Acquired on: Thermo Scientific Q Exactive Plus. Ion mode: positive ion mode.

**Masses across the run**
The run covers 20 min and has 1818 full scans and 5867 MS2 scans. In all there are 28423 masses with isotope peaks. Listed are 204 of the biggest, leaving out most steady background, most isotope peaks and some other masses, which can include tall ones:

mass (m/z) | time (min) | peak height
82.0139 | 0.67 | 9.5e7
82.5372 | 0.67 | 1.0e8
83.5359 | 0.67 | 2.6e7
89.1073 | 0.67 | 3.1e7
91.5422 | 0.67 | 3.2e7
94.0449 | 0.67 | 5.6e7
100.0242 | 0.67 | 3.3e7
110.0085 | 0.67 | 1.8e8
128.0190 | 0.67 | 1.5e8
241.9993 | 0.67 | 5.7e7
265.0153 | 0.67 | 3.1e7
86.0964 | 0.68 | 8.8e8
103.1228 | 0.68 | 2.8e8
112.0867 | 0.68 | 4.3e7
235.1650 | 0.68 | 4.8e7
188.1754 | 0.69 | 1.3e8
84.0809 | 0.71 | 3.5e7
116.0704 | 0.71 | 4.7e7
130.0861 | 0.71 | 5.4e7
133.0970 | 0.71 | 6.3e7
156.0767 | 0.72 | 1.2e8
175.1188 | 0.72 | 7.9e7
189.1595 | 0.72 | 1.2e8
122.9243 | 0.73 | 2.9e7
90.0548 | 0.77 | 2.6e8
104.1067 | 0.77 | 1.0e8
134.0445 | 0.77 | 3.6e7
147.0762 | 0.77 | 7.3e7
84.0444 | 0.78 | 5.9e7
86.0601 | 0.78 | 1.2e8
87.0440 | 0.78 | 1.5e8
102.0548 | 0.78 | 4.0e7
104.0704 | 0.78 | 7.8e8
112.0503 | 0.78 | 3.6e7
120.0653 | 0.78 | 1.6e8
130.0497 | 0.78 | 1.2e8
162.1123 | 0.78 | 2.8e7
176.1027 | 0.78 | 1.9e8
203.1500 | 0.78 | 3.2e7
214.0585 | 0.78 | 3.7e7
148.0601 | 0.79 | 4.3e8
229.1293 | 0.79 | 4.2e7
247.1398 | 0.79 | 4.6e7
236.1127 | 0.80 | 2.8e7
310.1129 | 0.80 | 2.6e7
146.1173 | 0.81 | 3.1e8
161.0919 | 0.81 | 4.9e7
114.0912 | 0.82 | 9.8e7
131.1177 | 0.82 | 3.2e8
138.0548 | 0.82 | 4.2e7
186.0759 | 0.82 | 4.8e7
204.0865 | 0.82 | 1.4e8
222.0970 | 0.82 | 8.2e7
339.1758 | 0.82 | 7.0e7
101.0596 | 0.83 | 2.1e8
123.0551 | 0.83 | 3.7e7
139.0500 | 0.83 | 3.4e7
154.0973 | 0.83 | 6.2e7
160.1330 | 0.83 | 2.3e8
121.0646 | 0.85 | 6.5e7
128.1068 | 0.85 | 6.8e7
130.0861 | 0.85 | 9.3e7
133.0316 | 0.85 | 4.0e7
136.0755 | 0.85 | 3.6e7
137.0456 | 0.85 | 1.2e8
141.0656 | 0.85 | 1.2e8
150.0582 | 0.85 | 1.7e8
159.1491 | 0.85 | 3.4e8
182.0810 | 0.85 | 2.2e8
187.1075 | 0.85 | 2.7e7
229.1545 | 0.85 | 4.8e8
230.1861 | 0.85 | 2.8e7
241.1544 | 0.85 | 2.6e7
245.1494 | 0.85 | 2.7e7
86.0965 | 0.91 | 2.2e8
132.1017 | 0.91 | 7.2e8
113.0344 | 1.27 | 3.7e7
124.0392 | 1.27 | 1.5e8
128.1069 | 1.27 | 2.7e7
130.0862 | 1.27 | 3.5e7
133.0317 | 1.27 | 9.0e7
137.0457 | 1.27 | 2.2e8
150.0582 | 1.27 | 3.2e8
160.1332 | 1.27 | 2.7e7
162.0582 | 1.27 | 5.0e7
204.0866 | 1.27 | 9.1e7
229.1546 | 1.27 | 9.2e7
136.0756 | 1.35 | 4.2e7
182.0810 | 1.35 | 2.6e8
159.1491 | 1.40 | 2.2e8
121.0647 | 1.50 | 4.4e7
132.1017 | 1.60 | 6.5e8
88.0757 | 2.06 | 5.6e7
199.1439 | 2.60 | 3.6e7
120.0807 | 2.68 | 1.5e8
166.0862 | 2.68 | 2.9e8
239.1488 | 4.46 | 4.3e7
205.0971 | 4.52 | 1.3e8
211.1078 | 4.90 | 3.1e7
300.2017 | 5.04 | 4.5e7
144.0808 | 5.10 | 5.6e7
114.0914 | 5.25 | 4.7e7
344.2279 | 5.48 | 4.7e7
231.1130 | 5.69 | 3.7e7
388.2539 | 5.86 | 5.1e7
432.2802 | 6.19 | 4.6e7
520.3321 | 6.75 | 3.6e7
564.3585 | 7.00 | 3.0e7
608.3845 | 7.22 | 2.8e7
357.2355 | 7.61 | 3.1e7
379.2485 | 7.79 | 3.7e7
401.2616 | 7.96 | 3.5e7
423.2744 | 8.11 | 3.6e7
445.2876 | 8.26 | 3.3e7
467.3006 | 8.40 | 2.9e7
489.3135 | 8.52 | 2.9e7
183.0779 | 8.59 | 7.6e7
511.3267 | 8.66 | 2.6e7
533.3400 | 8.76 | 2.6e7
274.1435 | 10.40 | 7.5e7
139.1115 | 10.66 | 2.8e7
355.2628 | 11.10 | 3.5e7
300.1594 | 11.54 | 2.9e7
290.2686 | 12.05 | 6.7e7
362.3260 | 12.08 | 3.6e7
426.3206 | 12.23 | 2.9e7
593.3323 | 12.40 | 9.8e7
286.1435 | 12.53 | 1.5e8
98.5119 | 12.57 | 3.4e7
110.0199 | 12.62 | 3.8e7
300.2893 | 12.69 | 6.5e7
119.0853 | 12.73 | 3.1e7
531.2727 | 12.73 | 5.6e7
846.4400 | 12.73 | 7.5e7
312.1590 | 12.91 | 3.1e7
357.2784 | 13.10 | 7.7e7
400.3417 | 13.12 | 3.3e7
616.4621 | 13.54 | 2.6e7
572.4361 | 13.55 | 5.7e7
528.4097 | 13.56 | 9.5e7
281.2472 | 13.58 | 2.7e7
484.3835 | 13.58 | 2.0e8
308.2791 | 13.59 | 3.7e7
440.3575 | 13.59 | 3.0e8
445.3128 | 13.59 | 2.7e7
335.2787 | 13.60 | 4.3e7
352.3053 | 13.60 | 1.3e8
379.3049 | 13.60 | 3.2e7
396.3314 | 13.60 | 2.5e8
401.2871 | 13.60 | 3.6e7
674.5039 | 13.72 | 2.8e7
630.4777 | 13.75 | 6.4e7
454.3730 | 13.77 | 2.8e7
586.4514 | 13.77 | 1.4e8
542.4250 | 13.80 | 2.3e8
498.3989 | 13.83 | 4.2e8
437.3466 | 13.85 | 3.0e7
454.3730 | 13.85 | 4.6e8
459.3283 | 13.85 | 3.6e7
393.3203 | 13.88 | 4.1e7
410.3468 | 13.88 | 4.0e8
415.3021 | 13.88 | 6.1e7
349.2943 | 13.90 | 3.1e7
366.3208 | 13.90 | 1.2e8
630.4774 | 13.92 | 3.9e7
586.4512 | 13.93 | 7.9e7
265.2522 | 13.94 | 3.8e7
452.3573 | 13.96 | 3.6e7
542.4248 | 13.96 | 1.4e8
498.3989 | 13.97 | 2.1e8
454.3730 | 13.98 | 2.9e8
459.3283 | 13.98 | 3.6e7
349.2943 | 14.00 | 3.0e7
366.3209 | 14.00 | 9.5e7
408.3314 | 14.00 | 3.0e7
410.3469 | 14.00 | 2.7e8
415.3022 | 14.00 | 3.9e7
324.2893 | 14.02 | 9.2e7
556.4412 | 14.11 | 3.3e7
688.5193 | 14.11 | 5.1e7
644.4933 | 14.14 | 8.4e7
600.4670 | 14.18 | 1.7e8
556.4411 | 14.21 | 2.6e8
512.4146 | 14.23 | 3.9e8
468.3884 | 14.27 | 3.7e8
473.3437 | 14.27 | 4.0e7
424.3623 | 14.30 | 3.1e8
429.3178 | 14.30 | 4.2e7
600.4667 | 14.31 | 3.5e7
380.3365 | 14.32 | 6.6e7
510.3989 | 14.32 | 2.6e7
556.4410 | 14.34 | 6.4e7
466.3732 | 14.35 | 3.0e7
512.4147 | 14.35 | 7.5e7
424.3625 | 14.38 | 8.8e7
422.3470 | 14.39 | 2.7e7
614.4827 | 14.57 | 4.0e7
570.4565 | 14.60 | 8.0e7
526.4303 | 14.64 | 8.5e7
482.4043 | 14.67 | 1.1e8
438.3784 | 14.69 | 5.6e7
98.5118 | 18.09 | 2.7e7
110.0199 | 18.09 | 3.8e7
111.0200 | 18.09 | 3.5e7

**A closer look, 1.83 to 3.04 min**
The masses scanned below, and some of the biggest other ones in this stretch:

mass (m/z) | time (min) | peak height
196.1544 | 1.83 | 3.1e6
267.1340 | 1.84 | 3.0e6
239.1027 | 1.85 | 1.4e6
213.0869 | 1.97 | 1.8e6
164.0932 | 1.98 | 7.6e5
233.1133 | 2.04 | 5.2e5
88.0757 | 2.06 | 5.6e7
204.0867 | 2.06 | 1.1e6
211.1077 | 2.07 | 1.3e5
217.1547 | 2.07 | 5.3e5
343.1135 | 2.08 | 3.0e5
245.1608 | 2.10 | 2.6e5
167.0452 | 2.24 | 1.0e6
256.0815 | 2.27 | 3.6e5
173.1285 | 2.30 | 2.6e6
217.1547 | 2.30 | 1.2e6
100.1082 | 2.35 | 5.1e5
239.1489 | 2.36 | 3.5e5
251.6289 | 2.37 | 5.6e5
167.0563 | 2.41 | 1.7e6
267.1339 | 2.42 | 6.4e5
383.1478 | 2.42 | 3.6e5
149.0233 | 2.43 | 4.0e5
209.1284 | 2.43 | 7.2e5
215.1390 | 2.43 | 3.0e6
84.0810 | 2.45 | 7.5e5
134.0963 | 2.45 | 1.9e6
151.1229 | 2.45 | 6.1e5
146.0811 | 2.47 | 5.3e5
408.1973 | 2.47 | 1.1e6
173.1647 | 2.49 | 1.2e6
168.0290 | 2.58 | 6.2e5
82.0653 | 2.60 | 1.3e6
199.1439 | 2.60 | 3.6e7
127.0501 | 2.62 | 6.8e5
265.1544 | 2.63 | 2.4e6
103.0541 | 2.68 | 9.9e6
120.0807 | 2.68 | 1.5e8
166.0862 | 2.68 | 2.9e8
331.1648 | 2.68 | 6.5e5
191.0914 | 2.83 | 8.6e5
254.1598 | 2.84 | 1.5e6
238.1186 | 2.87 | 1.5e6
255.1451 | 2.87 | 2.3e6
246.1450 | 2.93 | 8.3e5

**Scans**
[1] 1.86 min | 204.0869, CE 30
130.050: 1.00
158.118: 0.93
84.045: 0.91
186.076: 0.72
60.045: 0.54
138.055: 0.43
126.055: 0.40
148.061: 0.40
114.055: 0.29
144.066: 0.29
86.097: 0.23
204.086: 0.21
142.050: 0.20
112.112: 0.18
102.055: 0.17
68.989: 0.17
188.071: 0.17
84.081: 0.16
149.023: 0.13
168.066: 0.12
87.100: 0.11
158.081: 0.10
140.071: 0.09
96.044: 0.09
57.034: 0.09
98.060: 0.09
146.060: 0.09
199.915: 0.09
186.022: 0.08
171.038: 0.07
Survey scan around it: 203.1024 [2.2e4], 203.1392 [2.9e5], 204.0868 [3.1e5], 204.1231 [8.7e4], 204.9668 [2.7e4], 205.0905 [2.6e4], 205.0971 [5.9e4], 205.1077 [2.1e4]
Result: [M+H]+ of C8H13NO5; a weak lead is 2-(propanoylamino)pentanedioic acid, CCC(=O)NC(CCC(=O)O)C(=O)O or something close to it. (p = 0.56). Class: Carboxylic acids and derivatives.
Chance of each structure for C8H13NO5 [M+H]+:
- 2-(propanoylamino)pentanedioic acid, CCC(=O)NC(CCC(=O)O)C(=O)O: 0.40
- none of these: 0.60
Annotated peaks:
- 57.034 = C3H5O+ (loss of C5H9NO4)
- 60.045 = C2H6NO+ (loss of C6H8O4)
- 84.045 = C4H6NO+ (loss of C4H8O4)
- 84.081 = C5H10N+ (loss of C3H4O5)
- 86.097 = C5H12N+ (loss of C3H2O5)
- 96.044 = C5H6NO+ (loss of C3H8O4)
- 98.060 = C5H8NO+ (loss of C3H6O4)
- 102.055 = C4H8NO2+ (loss of C4H6O3)
- 114.055 = C5H8NO2+ (loss of C3H6O3)
- 126.055 = C6H8NO2+ (loss of C2H6O3)
- 130.050 = C5H8NO3+ (loss of C3H6O2)
- 138.055 = C7H8NO2+
- 140.071 = C7H10NO2+ (loss of CH2O2 + H2O)
- 142.050 = C6H8NO3+ (loss of C2H6O2)
- 144.066 = C6H10NO3+ (loss of C2H4O2)
- 148.061 = C5H10NO4+ (loss of C3H4O)
- 158.081 = C7H12NO3+ (loss of CH2O2)
- 168.066 = C8H10NO3+ (loss of 2 H2O)
- 186.076 = C8H12NO4+ (loss of H2O)
- 204.086 = C8H14NO5+ (precursor)

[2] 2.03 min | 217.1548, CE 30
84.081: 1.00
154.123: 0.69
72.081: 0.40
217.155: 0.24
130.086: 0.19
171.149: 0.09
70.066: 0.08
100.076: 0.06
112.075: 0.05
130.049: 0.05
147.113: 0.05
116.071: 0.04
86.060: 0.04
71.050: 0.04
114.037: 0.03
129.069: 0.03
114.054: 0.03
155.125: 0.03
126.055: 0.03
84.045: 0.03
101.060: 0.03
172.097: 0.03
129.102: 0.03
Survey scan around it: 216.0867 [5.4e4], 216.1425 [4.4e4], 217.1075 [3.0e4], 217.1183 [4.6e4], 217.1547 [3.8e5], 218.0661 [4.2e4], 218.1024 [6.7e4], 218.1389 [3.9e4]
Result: C10H21N2O3+; most likely C10H20N2O3 as [M+H]+. No structure assigned. (p = 0.96). Class: Carboxylic acids and derivatives.
Annotated peaks:
- 70.066 = C4H8N+ (loss of C6H13NO3)
- 72.081 = C4H10N+ (loss of C6H11NO3)
- 84.081 = C5H10N+ (loss of C5H11NO3)
- 100.076 = C5H10NO+ (loss of C5H11NO2)
- 112.075 = C6H10NO+ (loss of C4H11NO2)
- 116.071 = C5H10NO2+ (loss of C5H11NO)
- 130.049 = C5H8NO3+ (loss of C5H13N)
- 130.086 = C6H12NO2+ (loss of C4H9NO)
- 147.113 = C6H15N2O2+ (loss of C4H6O)
- 154.123 = C9H16NO+ (loss of CH5NO2)
- 171.149 = C9H19N2O+ (loss of CH2O2)
- 217.155 = C10H21N2O3+ (precursor)

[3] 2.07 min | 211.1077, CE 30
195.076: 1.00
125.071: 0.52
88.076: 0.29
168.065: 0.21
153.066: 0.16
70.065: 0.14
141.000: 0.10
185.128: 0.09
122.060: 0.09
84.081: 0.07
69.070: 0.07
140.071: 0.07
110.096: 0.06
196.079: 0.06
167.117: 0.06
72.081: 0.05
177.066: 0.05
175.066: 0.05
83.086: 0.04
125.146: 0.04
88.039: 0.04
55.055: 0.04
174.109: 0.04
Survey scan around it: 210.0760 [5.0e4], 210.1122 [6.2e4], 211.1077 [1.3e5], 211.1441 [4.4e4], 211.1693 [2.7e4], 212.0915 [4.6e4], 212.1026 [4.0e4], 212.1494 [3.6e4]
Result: Ion formula probably C10H15N2O3+. This ion alone may not settle the call. (p = 0.89).
Annotated peaks:
- 69.070 = C5H9+ (loss of C5H6N2O3)
- 70.065 = C4H8N+ (loss of C6H7NO3)
- 72.081 = C4H10N+ (loss of C6H5NO3)
- 83.086 = C6H11+ (loss of C4H4N2O3)
- 84.081 = C5H10N+ (loss of C5H5NO3)
- 88.039 = C3H6NO2+ (loss of C7H9NO)
- 88.076 = C4H10NO+ (loss of C6H5NO2)
- 110.096 = C7H12N+ (loss of C3H3NO3)
- 122.060 = C7H8NO+ (loss of C3H7NO2)
- 125.071 = C6H9N2O+ (loss of C4H6O2)
- 140.071 = C7H10NO2+ (loss of C3H5NO)
- 153.066 = C7H9N2O2+ (loss of C3H6O)
- 168.065 = C8H10NO3+ (loss of C2H5N)
- 177.066 = C9H9N2O2+
- 195.076 = C9H11N2O3+ (loss of CH4)

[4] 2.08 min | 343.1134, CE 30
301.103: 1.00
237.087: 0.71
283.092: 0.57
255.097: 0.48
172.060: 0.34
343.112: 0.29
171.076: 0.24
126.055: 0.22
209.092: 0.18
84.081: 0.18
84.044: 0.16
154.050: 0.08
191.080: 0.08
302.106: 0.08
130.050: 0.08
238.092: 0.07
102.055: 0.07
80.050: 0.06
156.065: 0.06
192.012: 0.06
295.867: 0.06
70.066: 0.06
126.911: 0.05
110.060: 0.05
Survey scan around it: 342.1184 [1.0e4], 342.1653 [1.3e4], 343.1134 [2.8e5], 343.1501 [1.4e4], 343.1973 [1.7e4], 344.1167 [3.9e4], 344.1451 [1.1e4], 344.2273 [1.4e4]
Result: Ion formula probably C14H19N2O8+. (p = 0.74).
Annotated peaks:
- 70.066 = C4H8N+
- 80.050 = C5H6N+
- 84.044 = C4H6NO+
- 84.081 = C5H10N+
- 102.055 = C4H8NO2+
- 110.060 = C6H8NO+
- 126.055 = C6H8NO2+
- 130.050 = C5H8NO3+
- 154.050 = C7H8NO3+ (loss of C7H11NO5)
- 156.065 = C7H10NO3+ (loss of C7H9NO5)
- 171.076 = C7H11N2O3+ (loss of C7H8O5)
- 172.060 = C7H10NO4+ (loss of C7H9NO4)
- 209.092 = C10H13N2O3+ (loss of C4H6O5)
- 237.087 = C11H13N2O4+ (loss of C3H6O4)
- 255.097 = C11H15N2O5+ (loss of C3H4O3)
- 283.092 = C12H15N2O6+ (loss of C2H4O2)
- 301.103 = C12H17N2O7+ (loss of C2H2O)
- 343.112 = C14H19N2O8+ (precursor)

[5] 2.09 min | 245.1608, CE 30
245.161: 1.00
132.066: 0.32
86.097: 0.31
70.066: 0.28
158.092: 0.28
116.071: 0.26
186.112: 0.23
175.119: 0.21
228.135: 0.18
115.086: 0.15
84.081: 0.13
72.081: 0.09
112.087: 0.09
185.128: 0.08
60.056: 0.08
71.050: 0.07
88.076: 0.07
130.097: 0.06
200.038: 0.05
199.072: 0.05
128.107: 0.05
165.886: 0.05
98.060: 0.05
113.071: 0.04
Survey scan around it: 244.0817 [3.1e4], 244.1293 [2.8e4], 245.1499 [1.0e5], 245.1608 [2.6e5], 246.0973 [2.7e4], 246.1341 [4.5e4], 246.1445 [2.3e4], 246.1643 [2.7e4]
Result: [M+H]+ of C10H20N4O3; a weak lead is C4:0 N-Acyl Arginine, CCCC(=O)NC(CCCNC(=N)N)C(=O)O or something close to it. This structure is predicted, not taken from a compound database. (p = 0.75). Class: Carboxylic acids and derivatives.
Annotated peaks:
- 70.066 = C4H8N+ (loss of C6H13N3O3)
- 71.050 = C4H7O+ (loss of C6H14N4O2)
- 72.081 = C4H10N+ (loss of C6H11N3O3)
- 84.081 = C5H10N+ (loss of C5H11N3O3)
- 86.097 = C5H12N+ (loss of C5H9N3O3)
- 88.076 = C4H10NO+ (loss of C6H11N3O2)
- 98.060 = C5H8NO+ (loss of C5H13N3O2)
- 112.087 = C5H10N3+ (loss of C5H11NO3)
- 113.071 = C5H9N2O+ (loss of C5H12N2O2)
- 115.086 = C5H11N2O+ (loss of C5H10N2O2)
- 116.071 = C5H10NO2+ (loss of C5H11N3O)
- 128.107 = C7H14NO+ (loss of C3H7N3O2)
- 130.097 = C5H12N3O+ (loss of C5H9NO2)
- 132.066 = C5H10NO3+ (loss of C5H11N3)
- 158.092 = C6H12N3O2+ (loss of C4H9NO)
- 175.119 = C6H15N4O2+ (loss of C4H6O)
- 185.128 = C9H17N2O2+ (loss of CH4N2O)
- 186.112 = C9H16NO3+ (loss of CH5N3)
- 228.135 = C10H18N3O3+ (loss of NH3)
- 245.161 = C10H21N4O3+ (precursor)

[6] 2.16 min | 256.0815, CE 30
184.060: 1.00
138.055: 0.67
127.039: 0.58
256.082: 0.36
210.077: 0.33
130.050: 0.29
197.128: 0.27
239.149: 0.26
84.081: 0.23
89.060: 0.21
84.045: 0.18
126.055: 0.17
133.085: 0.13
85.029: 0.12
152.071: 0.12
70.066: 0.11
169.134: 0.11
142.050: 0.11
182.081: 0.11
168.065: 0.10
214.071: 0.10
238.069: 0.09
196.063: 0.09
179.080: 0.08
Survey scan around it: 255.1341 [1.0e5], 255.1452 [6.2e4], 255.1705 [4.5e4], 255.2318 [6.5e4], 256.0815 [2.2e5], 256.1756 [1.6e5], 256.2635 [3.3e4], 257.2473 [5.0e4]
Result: Ion formula C11H14NO6+; adduct and structure open. (p = 0.97). Class: Carboxylic acids and derivatives.
Chance of each structure for C11H13NO6 [M+H]+:
- 2-[di(prop-2-enoyl)amino]pentanedioic acid, C=CC(=O)N(C(=O)C=C)C(CCC(=O)O)C(=O)O: 0.22
- none of these: 0.78
Annotated peaks:
- 70.066 = C4H8N+ (loss of C7H6O6)
- 84.045 = C4H6NO+ (loss of C7H8O5)
- 84.081 = C5H10N+ (loss of C6H4O6)
- 85.029 = C4H5O2+ (loss of C7H9NO4)
- 89.060 = C4H9O2+ (loss of C7H5NO4)
- 126.055 = C6H8NO2+ (loss of C5H6O4)
- 127.039 = C6H7O3+ (loss of C5H7NO3)
- 130.050 = C5H8NO3+ (loss of C6H6O3)
- 138.055 = C7H8NO2+ (loss of C4H6O4)
- 142.050 = C6H8NO3+ (loss of C5H6O3)
- 152.071 = C8H10NO2+ (loss of C3H4O4)
- 168.065 = C8H10NO3+ (loss of C3H4O3)
- 182.081 = C9H12NO3+ (loss of C2H2O3)
- 184.060 = C8H10NO4+ (loss of C3H4O2)
- 210.077 = C10H12NO4+ (loss of CH2O2)
- 214.071 = C9H12NO5+ (loss of C2H2O)
- 256.082 = C11H14NO6+ (precursor)

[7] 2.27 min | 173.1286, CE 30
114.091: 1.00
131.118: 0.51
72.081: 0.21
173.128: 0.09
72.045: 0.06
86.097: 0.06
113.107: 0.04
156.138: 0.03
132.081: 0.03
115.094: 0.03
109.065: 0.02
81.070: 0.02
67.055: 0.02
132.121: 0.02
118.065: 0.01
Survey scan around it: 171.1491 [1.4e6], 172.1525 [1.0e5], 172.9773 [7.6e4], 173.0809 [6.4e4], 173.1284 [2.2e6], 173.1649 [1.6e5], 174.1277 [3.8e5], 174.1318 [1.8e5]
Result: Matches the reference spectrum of N-(4-acetamidobutyl)acetamide. Formula C8H16N2O2, ion [M+H]+, structure CC(=O)NCCCCNC(C)=O. No standard was run, so an isomer is possible. Class: Carboxylic acids and derivatives.
Annotated peaks:
- 72.045 = C3H6NO+ (loss of C5H11NO)
- 72.081 = C4H10N+ (loss of C4H7NO2)
- 86.097 = C5H12N+ (loss of C3H5NO2)
- 113.107 = C6H13N2+ (loss of C2H4O2)
- 114.091 = C6H12NO+ (*CCCCNC(C)=O)
- 131.118 = C6H15N2O+ (loss of C2H2O)
- 173.128 = C8H17N2O2+ (precursor)

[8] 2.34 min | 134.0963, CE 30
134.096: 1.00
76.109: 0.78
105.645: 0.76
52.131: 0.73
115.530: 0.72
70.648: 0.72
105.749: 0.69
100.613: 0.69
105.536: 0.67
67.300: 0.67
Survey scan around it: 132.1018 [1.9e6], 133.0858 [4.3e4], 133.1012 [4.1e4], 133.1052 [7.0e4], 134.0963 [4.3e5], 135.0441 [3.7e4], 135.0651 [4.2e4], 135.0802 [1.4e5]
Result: Ion formula probably C9H12N+. This ion alone may not settle the call. Some main peaks are unassigned, so the spectrum may be mixed.

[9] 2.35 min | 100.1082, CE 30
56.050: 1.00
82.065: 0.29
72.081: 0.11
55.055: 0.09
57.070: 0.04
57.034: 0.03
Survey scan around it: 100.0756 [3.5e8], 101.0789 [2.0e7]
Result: Unassigned. The spectrum may be mixed.

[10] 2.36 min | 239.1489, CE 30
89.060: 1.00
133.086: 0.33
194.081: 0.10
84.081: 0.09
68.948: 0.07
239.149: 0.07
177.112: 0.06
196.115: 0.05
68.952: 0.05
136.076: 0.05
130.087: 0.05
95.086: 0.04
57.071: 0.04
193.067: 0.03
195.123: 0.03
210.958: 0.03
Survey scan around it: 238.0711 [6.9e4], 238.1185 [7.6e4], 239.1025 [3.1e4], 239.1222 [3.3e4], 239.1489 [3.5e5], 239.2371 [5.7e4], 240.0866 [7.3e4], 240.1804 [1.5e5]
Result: Likely pentaethylene glycol, OCCOCCOCCOCCOCCO (C10H22O6, [M+H]+). (p = 0.87). Class: Organooxygen compounds.
Chance of each structure for C10H22O6 [M+H]+:
- pentaethylene glycol, OCCOCCOCCOCCOCCO: 0.87
- none of these: 0.13
Annotated peaks:
- 89.060 = C4H9O2+ (*CCOCCO)
- 95.086 = C7H11+
- 133.086 = C6H13O3+ (*CCOCCOCCO)
- 177.112 = C8H17O4+ (*CCOCCOCCOCCO)
- 239.149 = C10H23O6+ (precursor)

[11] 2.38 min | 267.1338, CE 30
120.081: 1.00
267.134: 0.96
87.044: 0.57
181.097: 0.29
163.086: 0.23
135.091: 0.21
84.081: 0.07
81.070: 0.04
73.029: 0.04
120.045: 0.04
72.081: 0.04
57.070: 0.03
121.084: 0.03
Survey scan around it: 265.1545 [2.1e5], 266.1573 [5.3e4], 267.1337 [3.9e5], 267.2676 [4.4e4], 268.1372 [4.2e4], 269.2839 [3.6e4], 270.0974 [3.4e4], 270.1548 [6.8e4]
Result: Ion formula probably C13H19N2O4+. (p = 0.72).
Annotated peaks:
- 81.070 = C6H9+ (loss of C7H10N2O4)
- 84.081 = C5H10N+ (loss of C8H9NO4)
- 87.044 = C4H7O2+ (loss of C9H12N2O2)
- 120.081 = C8H10N+ (loss of C5H9NO4)
- 135.091 = C8H11N2+ (loss of C5H8O4)
- 163.086 = C9H11N2O+ (loss of C4H8O3)
- 181.097 = C9H13N2O2+ (loss of C4H6O2)
- 267.134 = C13H19N2O4+ (precursor)

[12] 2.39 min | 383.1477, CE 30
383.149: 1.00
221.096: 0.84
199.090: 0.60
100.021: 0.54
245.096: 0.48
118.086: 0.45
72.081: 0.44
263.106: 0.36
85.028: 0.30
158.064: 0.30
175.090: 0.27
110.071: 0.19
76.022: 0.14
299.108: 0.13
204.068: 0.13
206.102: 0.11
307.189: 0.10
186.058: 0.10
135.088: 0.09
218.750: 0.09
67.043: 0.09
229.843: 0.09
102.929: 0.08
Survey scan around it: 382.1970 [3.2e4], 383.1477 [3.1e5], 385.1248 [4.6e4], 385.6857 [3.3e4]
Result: C14H27N2O8S+; most likely C14H26N2O8S as [M+H]+. No structure assigned. (p = 0.94). Class: Carboxylic acids and derivatives.
Chance of each structure for C14H26N2O8S [M+H]+:
- CC(C)C(NC(=O)C(CS)NC1OC(CO)C(O)C(O)C1O)C(=O)O (in silico): 0.06
- CC(C)C(NC(=O)C(N)CSC1OC(CO)C(O)C(O)C1O)C(=O)O (in silico): 0.05
- none of these: 0.89
Annotated peaks:
- 72.081 = C4H10N+
- 76.022 = C2H6NS+
- 85.028 = C4H5O2+
- 100.021 = C4H6NS+
- 118.086 = C5H12NO2+
- 158.064 = C7H12NOS+
- 175.090 = C7H15N2OS+
- 186.058 = C8H12NO2S+ (loss of C6H15NO6)
- 199.090 = C9H15N2OS+ (loss of C5H12O7)
- 206.102 = C8H16NO5+ (loss of C6H11NO3S)
- 221.096 = C8H17N2O3S+ (loss of C6H10O5)
- 245.096 = C10H17N2O3S+ (loss of C4H10O5)
- 263.106 = C10H19N2O4S+ (loss of C4H8O4)
- 383.149 = C14H27N2O8S+ (precursor)

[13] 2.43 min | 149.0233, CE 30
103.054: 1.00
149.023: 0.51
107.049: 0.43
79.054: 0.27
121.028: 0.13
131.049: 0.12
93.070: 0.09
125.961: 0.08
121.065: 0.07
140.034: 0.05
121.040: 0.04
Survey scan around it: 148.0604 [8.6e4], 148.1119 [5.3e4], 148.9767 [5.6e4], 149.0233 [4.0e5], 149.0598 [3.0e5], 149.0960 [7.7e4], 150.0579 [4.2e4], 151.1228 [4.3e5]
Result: Ion formula C8H5O3+; adduct and structure open. This scan alone may not settle the call. Some main peaks are unassigned, so the spectrum may be mixed. The spectrum may be mixed.

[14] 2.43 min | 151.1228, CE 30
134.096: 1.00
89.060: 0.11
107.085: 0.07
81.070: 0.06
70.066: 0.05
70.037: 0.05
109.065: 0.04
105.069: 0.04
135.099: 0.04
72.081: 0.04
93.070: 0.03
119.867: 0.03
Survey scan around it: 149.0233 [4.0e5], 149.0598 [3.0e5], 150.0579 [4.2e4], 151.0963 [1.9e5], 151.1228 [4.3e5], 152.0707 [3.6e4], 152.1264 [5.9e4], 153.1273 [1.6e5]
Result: Ion formula C9H15N2+; adduct and structure open. (p = 0.97).
Annotated peaks:
- 70.066 = C4H8N+ (loss of C5H7N)
- 81.070 = C6H9+ (loss of C3H6N2)
- 105.069 = C8H9+ (loss of CH6N2)
- 107.085 = C8H11+ (loss of CH4N2)
- 134.096 = C9H12N+ (loss of NH3)

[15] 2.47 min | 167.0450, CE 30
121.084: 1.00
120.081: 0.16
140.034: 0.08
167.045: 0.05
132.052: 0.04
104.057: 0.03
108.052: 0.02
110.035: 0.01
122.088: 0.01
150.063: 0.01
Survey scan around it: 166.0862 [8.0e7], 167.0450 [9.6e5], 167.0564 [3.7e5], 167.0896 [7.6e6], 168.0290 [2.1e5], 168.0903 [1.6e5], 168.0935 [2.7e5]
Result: Ion formula probably C7H7N2O3+. The call may need more than this one scan. Some main peaks are unassigned, so the spectrum may be mixed. The spectrum may be mixed.

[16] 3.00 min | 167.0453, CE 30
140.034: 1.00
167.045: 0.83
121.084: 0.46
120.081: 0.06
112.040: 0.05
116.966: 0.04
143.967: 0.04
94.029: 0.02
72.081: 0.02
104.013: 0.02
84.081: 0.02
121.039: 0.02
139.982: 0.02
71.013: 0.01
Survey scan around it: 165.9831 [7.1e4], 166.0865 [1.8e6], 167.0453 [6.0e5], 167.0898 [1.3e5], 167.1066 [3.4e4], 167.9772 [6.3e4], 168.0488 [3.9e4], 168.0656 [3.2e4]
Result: C7H7N2O3+; most likely C7H6N2O3 as [M+H]+. No structure assigned. (p = 0.97). Class: Pyridines and derivatives.
Chance of each structure for C7H6N2O3 [M+H]+:
- 6-carbamoylpyridine-2-carboxylic acid, NC(=O)c1cccc(C(=O)O)n1: 0.14
- 2-carbamoylpyridine-4-carboxylic acid, NC(=O)c1cc(C(=O)O)ccn1: 0.05
- none of these: 0.81
Annotated peaks:
- 112.040 = C5H6NO2+ (loss of C2HNO)
- 140.034 = C6H6NO3+ (loss of HCN)
- 167.045 = C7H7N2O3+ (precursor)

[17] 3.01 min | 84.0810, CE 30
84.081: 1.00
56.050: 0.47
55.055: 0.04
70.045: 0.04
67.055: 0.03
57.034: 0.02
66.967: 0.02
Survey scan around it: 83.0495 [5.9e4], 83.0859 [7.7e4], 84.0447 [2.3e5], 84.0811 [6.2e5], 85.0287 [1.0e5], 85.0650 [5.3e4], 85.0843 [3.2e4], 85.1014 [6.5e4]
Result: Ion formula C5H10N+; adduct and structure open. (p = 1.00).
Chance of each structure:
- Prolinol, OCC1CCCN1 as [M+H-H2O]+: 0.21
- piperidin-3-ol, OC1CCCNC1 as [M+H-H2O]+: 0.10
- Tetrahydropyridine, C1=CNCCC1 as [M+H]+: 0.05
- none of these: 0.64
Annotated peaks:
- 55.055 = C4H7+ (loss of CH3N)
- 56.050 = C3H6N+ (loss of C2H4)
- 67.055 = C5H7+ (loss of NH3)
- 84.081 = C5H10N+ (precursor)

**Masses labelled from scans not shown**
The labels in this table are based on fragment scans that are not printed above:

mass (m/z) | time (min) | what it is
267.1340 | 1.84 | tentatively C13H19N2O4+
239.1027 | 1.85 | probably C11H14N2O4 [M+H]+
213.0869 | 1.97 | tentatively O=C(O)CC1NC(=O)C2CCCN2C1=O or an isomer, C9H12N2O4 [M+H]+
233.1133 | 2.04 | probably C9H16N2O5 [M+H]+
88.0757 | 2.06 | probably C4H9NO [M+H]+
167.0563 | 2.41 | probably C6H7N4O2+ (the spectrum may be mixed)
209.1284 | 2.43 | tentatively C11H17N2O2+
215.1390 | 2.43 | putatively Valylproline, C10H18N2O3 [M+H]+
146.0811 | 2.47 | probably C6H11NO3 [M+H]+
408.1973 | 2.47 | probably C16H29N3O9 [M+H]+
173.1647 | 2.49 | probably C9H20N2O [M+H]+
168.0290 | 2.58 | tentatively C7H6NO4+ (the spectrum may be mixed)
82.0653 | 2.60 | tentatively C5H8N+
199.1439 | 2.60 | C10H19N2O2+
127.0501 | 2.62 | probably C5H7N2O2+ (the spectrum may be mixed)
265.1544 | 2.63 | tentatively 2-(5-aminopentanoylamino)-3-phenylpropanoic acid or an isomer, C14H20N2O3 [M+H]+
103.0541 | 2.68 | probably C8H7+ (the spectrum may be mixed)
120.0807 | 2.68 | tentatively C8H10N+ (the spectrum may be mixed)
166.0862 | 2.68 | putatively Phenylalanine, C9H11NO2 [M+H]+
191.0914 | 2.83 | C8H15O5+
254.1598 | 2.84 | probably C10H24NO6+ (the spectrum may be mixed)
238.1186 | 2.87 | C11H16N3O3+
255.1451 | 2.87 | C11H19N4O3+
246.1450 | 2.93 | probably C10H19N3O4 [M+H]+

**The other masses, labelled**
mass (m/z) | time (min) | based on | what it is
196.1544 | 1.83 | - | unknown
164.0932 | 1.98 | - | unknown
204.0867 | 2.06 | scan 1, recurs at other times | tentatively 2-(propanoylamino)pentanedioic acid or an isomer, C8H13NO5 [M+H]+ (perhaps background, or a peak's tail)
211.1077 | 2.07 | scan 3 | tentatively C10H15N2O3+
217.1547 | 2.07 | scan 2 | probably C10H20N2O3 [M+H]+
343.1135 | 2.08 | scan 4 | tentatively C14H19N2O8+
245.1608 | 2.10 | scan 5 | tentatively C4:0 N-Acyl Arginine or an isomer, C10H20N4O3 [M+H]+
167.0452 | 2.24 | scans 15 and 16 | probably C7H6N2O3 [M+H]+
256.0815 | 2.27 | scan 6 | C11H14NO6+
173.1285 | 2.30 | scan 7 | putatively N-(4-acetamidobutyl)acetamide, C8H16N2O2 [M+H]+
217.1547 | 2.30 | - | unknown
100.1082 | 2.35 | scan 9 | unknown
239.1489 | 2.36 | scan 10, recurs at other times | likely pentaethylene glycol, C10H22O6 [M+H]+, usually a lab contaminant (perhaps background, or a peak's tail)
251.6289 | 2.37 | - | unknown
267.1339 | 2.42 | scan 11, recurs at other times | tentatively C13H19N2O4+ (perhaps background, or a peak's tail)
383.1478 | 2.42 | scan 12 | probably C14H26N2O8S [M+H]+
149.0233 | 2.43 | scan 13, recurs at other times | probably C8H5O3+ (the spectrum may be mixed) (perhaps background, or a peak's tail)
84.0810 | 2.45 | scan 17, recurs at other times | C5H10N+ (perhaps background, or a peak's tail)
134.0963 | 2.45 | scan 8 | tentatively C9H12N+ (the spectrum may be mixed)
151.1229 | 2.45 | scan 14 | C9H15N2+
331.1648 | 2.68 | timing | probably [2M+H]+ of the molecule that gives 166.0862 (putatively Phenylalanine)

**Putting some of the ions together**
- At 2.68 min, 2 masses probably come from one molecule, putatively Phenylalanine (C9H11NO2): 166.0862 [M+H]+ and 331.1648 [2M+H]+.